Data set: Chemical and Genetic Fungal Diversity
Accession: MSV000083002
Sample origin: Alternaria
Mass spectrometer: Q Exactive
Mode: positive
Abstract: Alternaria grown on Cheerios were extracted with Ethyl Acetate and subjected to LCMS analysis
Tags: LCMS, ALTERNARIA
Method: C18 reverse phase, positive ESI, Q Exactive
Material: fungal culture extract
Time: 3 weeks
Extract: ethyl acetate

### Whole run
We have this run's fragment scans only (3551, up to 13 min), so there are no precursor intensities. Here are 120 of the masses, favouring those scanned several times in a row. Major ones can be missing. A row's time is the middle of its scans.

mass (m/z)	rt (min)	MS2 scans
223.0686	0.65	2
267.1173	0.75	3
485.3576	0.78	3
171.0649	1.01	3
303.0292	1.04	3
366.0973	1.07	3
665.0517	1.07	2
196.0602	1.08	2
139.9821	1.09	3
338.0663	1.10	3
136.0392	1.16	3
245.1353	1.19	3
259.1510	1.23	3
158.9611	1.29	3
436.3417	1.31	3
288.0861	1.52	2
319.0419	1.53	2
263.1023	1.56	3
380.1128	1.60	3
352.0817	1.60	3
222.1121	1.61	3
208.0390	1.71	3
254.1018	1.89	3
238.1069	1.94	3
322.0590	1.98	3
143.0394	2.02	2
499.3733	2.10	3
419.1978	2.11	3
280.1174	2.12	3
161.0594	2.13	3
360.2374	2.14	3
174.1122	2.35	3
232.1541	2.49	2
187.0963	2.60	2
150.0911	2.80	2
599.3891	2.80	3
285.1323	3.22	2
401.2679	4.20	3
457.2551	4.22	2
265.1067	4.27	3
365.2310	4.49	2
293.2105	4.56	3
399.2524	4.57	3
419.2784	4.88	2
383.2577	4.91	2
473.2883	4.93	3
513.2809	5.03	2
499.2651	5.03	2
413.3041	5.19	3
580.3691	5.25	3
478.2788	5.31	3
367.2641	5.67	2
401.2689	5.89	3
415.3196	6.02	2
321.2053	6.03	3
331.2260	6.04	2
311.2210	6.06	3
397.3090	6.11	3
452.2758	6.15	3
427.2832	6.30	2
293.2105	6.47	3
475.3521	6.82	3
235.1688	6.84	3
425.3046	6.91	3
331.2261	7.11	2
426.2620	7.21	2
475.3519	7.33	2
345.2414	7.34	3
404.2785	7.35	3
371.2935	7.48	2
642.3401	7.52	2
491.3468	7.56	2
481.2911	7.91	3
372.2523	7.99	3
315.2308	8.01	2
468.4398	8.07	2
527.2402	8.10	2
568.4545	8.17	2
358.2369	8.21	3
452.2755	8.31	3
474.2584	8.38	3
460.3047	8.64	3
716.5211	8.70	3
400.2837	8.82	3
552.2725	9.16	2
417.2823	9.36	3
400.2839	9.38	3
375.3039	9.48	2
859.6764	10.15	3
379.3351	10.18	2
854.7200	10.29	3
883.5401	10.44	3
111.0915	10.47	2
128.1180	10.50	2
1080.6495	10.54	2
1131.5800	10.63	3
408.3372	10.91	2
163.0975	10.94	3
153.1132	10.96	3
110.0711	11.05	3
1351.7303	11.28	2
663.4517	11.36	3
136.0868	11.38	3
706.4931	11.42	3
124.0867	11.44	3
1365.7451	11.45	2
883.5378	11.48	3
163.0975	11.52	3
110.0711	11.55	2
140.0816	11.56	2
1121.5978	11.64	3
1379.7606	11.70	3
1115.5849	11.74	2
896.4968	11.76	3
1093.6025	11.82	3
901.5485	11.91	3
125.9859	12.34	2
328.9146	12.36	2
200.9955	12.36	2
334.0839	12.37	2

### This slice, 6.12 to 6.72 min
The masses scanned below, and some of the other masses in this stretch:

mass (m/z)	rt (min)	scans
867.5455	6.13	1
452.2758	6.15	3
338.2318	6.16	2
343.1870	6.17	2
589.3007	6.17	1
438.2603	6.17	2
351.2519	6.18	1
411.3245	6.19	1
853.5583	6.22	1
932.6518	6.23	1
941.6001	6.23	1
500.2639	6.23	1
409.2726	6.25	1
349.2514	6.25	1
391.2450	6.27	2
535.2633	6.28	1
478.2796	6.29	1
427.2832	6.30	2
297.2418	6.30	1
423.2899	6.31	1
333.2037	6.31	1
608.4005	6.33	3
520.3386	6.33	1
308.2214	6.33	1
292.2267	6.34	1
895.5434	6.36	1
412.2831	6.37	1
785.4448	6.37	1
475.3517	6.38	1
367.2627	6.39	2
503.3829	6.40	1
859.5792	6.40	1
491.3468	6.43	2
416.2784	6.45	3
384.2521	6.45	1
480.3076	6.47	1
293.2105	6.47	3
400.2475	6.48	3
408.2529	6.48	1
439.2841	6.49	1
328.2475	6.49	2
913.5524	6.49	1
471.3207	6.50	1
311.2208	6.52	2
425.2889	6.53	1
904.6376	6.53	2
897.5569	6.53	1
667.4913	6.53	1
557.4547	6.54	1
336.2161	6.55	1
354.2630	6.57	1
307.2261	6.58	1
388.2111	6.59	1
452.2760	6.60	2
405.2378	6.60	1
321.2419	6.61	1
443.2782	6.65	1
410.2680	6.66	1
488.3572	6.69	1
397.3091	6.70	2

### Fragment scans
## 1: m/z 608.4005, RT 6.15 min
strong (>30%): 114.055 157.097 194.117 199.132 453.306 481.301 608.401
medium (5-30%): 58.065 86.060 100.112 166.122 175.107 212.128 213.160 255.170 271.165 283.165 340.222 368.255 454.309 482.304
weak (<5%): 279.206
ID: Peaks explained: 481.301 C24H41N4O6+, 453.306 C23H41N4O5+, 199.132 C11H19O3+, 194.117 C11H16NO2+. Ion C31H54N5O7+, likely [M+H]+ of C31H53N5O7; structure open. Estimated probability 0.99. Likely class: Peptidomimetics.
Chance of each structure for C31H53N5O7 [M+H]+: CCC(C)C1NC(=O)C2CCCN2C(=O)C(C(C)CC)OC(=O)CCNC(=O)C(C)N(C)C(=O)C(C(C)CC)N(C)C1=O 0.07 | CCC(C)C1N=C(O)C2CCCN2C(=O)C(CC(C)C)OC(=O)CCN=C(O)C(C)N(C)C(=O)C(C(C)CC)N(C)C1=O 0.06 | not listed 0.87

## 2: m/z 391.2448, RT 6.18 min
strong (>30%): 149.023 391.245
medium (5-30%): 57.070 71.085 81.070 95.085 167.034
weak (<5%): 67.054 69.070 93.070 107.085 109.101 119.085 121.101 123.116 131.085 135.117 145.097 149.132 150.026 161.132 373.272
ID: Fragments: 149.023 C8H5O3+, 95.085 C7H11+, 71.085 C5H11+. Ion C21H36NaO5+, likely [M+Na]+ of C21H36O5; structure open. Estimated probability 0.94.

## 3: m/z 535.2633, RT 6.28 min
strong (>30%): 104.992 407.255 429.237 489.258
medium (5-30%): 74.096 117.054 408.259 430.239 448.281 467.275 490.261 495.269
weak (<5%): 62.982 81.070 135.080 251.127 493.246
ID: Precursor loses CH2O2 to 489.258. Small ions: 117.054 C5H9O3+, 74.096 C4H12N+. No confident formula. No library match.

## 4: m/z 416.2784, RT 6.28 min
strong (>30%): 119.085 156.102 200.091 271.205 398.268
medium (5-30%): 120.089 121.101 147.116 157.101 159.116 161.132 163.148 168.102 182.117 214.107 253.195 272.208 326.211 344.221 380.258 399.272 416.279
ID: Assigned ions: 398.268 C25H36NO3+, 200.091 C9H14NO4+, 156.102 C8H14NO2+, 119.085 C9H11+. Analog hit: a known compound | CCC(C)c1c(O)c(C(=O)C2C3C(C)CC(C)CC3C=CC2C2(C)OC2C)c(O)n1C | [M+H]+ | delta -14.0157 | -CH2. Ion C25H38NO4+, neutral C25H37NO4. Treat the relationship as a lead only.

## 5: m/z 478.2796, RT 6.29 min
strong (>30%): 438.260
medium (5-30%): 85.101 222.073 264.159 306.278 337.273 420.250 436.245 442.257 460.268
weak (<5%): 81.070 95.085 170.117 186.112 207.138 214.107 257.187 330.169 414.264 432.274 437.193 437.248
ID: Best ion formula, uncertain: C26H40NO7+. This scan alone may not settle the call. Estimated probability 0.63.

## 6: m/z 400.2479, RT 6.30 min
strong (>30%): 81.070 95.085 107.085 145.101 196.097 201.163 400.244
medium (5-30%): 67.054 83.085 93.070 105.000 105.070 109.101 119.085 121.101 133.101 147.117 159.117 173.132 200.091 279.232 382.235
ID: Peaks explained: 201.163 C15H21+, 95.085 C7H11+, 81.070 C6H9+. Tentative: Altersetin (C24H33NO4, [M+H]+), CC=CC=CC1C=CC2CC(C)CCC2C1(C)C(O)=C1C(=O)C(C(C)O)N=C1O, or a close isomer. The isomer CC=CC=CC1C=CC2CC(C)CCC2C1(C)C(=O)c1c(O)[nH]c(C(C)O)c1O fits about as well.

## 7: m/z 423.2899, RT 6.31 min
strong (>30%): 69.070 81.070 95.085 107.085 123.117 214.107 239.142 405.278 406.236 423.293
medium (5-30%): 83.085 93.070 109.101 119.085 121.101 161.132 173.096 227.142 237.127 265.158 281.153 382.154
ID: Precursor loses H2O to 405.278. Small ions: 123.117 C9H15+, 107.085 C8H11+, 95.085 C7H11+, 81.070 C6H9+, 69.070 C5H9+. No confident formula. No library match.

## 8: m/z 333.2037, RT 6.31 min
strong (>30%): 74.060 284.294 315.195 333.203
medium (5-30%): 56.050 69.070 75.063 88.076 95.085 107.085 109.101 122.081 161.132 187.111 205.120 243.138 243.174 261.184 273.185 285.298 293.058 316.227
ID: Best ion formula, uncertain: C18H30NaO4+. This scan alone may not settle the call.

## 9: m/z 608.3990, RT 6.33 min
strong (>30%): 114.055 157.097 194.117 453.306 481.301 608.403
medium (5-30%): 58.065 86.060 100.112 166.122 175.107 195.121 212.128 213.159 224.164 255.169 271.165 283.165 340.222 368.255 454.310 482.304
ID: Ion C31H54N5O7+, likely [M+H]+ of C31H53N5O7; structure open. Estimated probability 1.00.
Chance of each structure for C31H53N5O7 [M+H]+: CCC(C)C1NC(=O)C2CCCN2C(=O)C(C(C)CC)OC(=O)CCNC(=O)C(C)N(C)C(=O)C(C(C)CC)N(C)C1=O 0.07 | CCC(C)C1N=C(O)C2CCCN2C(=O)C(CC(C)C)OC(=O)CCN=C(O)C(C)N(C)C(=O)C(C(C)CC)N(C)C1=O 0.06 | not listed 0.87

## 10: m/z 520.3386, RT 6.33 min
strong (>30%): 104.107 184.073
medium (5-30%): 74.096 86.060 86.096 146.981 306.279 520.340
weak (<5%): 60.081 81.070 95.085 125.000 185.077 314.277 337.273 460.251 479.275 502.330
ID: Fragment formulas: 306.279 C20H36NO+, 184.073 C5H15NO4P+, 104.107 C5H14NO+. Ion C26H51NO7P+, likely [M+H]+ of C26H50NO7P; structure open. Estimated probability 0.92. Likely class: Glycerophospholipids.

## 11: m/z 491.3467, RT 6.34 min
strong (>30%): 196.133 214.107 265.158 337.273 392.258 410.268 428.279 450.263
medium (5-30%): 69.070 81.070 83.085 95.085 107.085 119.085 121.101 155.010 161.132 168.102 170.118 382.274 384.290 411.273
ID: Best ion formula, uncertain: C28H47N2O5+. This scan alone may not settle the call. Estimated probability 0.71.

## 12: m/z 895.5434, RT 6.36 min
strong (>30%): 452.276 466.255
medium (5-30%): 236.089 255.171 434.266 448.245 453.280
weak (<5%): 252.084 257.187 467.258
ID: Best ion formula, uncertain: C52H76N2NaO9+. Another ion of the same compound would help confirm this. Estimated probability 0.68.

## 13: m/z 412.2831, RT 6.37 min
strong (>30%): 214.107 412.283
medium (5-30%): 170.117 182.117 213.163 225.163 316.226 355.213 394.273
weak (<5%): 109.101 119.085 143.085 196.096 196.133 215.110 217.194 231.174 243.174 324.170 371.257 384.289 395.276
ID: Precursor loses H2O to 394.273. Assigned ions: 394.273 C26H36NO2+, 225.163 C17H21+, 182.117 C10H16NO2+, 170.117 C9H16NO2+. The ion is C26H38NO3+. Estimated probability 0.99. Likely class: Prenol lipids.

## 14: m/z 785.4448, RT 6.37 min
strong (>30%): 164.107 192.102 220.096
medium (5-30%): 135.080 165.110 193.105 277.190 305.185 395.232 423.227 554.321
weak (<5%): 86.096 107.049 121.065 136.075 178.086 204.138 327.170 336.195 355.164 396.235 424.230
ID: Small ions: 164.107 C10H14NO+, 135.080 C9H11O+. No confident formula. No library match.

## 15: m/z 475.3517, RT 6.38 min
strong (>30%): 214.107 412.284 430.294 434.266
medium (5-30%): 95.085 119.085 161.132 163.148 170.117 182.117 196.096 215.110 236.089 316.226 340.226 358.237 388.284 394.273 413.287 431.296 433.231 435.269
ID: Precursor loses C2H7N to 430.294. Small ions: 170.117 C9H16NO2+, 163.148 C12H19+, 161.132 C12H17+, 119.085 C9H11+, 95.085 C7H11+. No confident formula. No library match.

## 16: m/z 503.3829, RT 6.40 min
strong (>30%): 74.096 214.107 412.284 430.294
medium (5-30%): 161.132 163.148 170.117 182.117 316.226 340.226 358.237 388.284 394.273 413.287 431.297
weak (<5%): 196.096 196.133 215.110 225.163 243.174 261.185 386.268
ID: Small ions: 170.117 C9H16NO2+, 163.148 C12H19+, 161.132 C12H17+, 74.096 C4H12N+. Tentative formulas, best first: C30H51N2O4+, score 0.18. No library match.

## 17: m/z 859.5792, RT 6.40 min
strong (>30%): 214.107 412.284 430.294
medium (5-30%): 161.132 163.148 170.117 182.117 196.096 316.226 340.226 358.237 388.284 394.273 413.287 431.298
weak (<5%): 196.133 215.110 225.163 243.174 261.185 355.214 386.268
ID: The ion is C52H79N2O8+. Another ion of the same compound would help confirm this. Estimated probability 0.92.

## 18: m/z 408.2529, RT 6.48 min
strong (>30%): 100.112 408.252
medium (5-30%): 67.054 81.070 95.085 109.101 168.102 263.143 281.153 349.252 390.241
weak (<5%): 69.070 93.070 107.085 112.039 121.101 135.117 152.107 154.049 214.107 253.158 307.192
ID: Fragments: 281.153 C19H21O2+, 168.102 C9H14NO2+, 100.112 C6H14N+. Precursor ion composition C26H34NO3+; no structure assigned.

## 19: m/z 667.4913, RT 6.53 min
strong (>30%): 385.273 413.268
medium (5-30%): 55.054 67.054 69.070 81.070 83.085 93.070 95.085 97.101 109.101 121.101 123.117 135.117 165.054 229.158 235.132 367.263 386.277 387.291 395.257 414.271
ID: Assigned product ions: 413.268 C26H37O4+, 385.273 C25H37O3+, 95.085 C7H11+, 81.070 C6H9+. Formula only (level 4): C42H66O6, [M+H]+.

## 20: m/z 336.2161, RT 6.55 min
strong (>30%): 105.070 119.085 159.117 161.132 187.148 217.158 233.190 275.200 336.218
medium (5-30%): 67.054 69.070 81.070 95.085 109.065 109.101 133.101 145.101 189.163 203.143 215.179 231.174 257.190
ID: Assigned product ions: 275.200 C18H27O2+, 233.190 C16H25O+, 217.158 C15H21O+, 161.132 C12H17+, 159.117 C12H15+, 119.085 C9H11+. The ion is C19H30NO4+. Estimated probability 0.99.

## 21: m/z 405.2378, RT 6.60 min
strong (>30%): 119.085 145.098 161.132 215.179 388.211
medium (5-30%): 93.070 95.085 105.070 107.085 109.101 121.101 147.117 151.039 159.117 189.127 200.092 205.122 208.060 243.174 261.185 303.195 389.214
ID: Assigned ions: 388.211 C22H30NO5+, 161.132 C12H17+. The ion is C22H33N2O5+. Estimated probability 1.00.

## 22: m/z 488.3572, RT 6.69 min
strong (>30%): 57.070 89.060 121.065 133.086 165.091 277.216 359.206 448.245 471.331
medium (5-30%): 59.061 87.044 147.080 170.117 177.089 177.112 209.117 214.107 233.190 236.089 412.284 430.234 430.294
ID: Peaks explained: 471.331 C26H47O7+, 359.206 C18H31O7+, 57.070 C4H9+. The ion is C26H50NO7+. Estimated probability 1.00. Likely class: Benzene and substituted derivatives.

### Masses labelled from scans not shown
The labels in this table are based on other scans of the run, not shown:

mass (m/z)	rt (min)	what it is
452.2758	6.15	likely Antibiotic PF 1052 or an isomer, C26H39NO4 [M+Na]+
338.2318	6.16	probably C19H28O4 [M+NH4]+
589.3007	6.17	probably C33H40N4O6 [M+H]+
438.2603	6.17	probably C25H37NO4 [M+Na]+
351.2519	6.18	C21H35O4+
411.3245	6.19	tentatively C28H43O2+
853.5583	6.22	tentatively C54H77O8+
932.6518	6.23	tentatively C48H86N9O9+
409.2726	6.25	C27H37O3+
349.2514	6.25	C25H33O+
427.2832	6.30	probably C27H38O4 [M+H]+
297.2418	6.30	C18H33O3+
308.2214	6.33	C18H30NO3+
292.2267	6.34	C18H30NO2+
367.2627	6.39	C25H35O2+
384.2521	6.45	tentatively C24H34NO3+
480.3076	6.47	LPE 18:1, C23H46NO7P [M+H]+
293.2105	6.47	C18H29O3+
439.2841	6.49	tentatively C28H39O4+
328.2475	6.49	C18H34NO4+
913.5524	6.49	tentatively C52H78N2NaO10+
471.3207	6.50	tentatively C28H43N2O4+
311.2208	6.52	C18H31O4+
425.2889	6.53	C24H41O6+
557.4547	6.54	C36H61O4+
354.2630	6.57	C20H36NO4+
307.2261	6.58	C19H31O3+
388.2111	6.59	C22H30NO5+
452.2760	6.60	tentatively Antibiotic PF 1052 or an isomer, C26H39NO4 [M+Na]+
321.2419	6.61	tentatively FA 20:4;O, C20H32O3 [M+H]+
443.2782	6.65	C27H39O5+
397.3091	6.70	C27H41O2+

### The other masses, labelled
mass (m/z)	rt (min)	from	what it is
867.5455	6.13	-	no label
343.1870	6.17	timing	probably [M+Na]+ of the molecule that gives 338.2318 (C19H28O4)
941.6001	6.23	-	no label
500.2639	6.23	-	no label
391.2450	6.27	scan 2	probably C21H36O5 [M+Na]+
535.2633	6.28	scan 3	no label
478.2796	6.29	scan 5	tentatively C26H40NO7+
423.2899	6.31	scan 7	no label
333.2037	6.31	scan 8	tentatively C18H30NaO4+
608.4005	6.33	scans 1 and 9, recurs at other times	probably C31H53N5O7 [M+H]+ (perhaps background, or a peak's tail)
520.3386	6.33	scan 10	probably C26H50NO7P [M+H]+
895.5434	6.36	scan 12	tentatively C52H76N2NaO9+
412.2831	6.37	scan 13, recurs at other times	C26H38NO3+ (perhaps background, or a peak's tail)
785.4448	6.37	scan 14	no label
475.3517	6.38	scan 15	no label
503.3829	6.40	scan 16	no label
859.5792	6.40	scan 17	probably C52H79N2O8+
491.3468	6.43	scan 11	tentatively C28H47N2O5+
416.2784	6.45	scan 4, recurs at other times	probably C25H37NO4 [M+H]+ (perhaps background, or a peak's tail)
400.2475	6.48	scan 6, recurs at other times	tentatively Altersetin or an isomer, C24H33NO4 [M+H]+ (perhaps background, or a peak's tail)
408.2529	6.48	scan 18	C26H34NO3+
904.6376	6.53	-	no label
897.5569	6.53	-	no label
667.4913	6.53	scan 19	probably C42H66O6 [M+H]+
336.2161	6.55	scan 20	C19H30NO4+
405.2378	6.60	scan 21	C22H33N2O5+
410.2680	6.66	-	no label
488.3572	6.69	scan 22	C26H50NO7+

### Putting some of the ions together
- At 6.16 min, 2 masses probably come from one molecule, C19H28O4: 338.2318 [M+NH4]+ and 343.1870 [M+Na]+.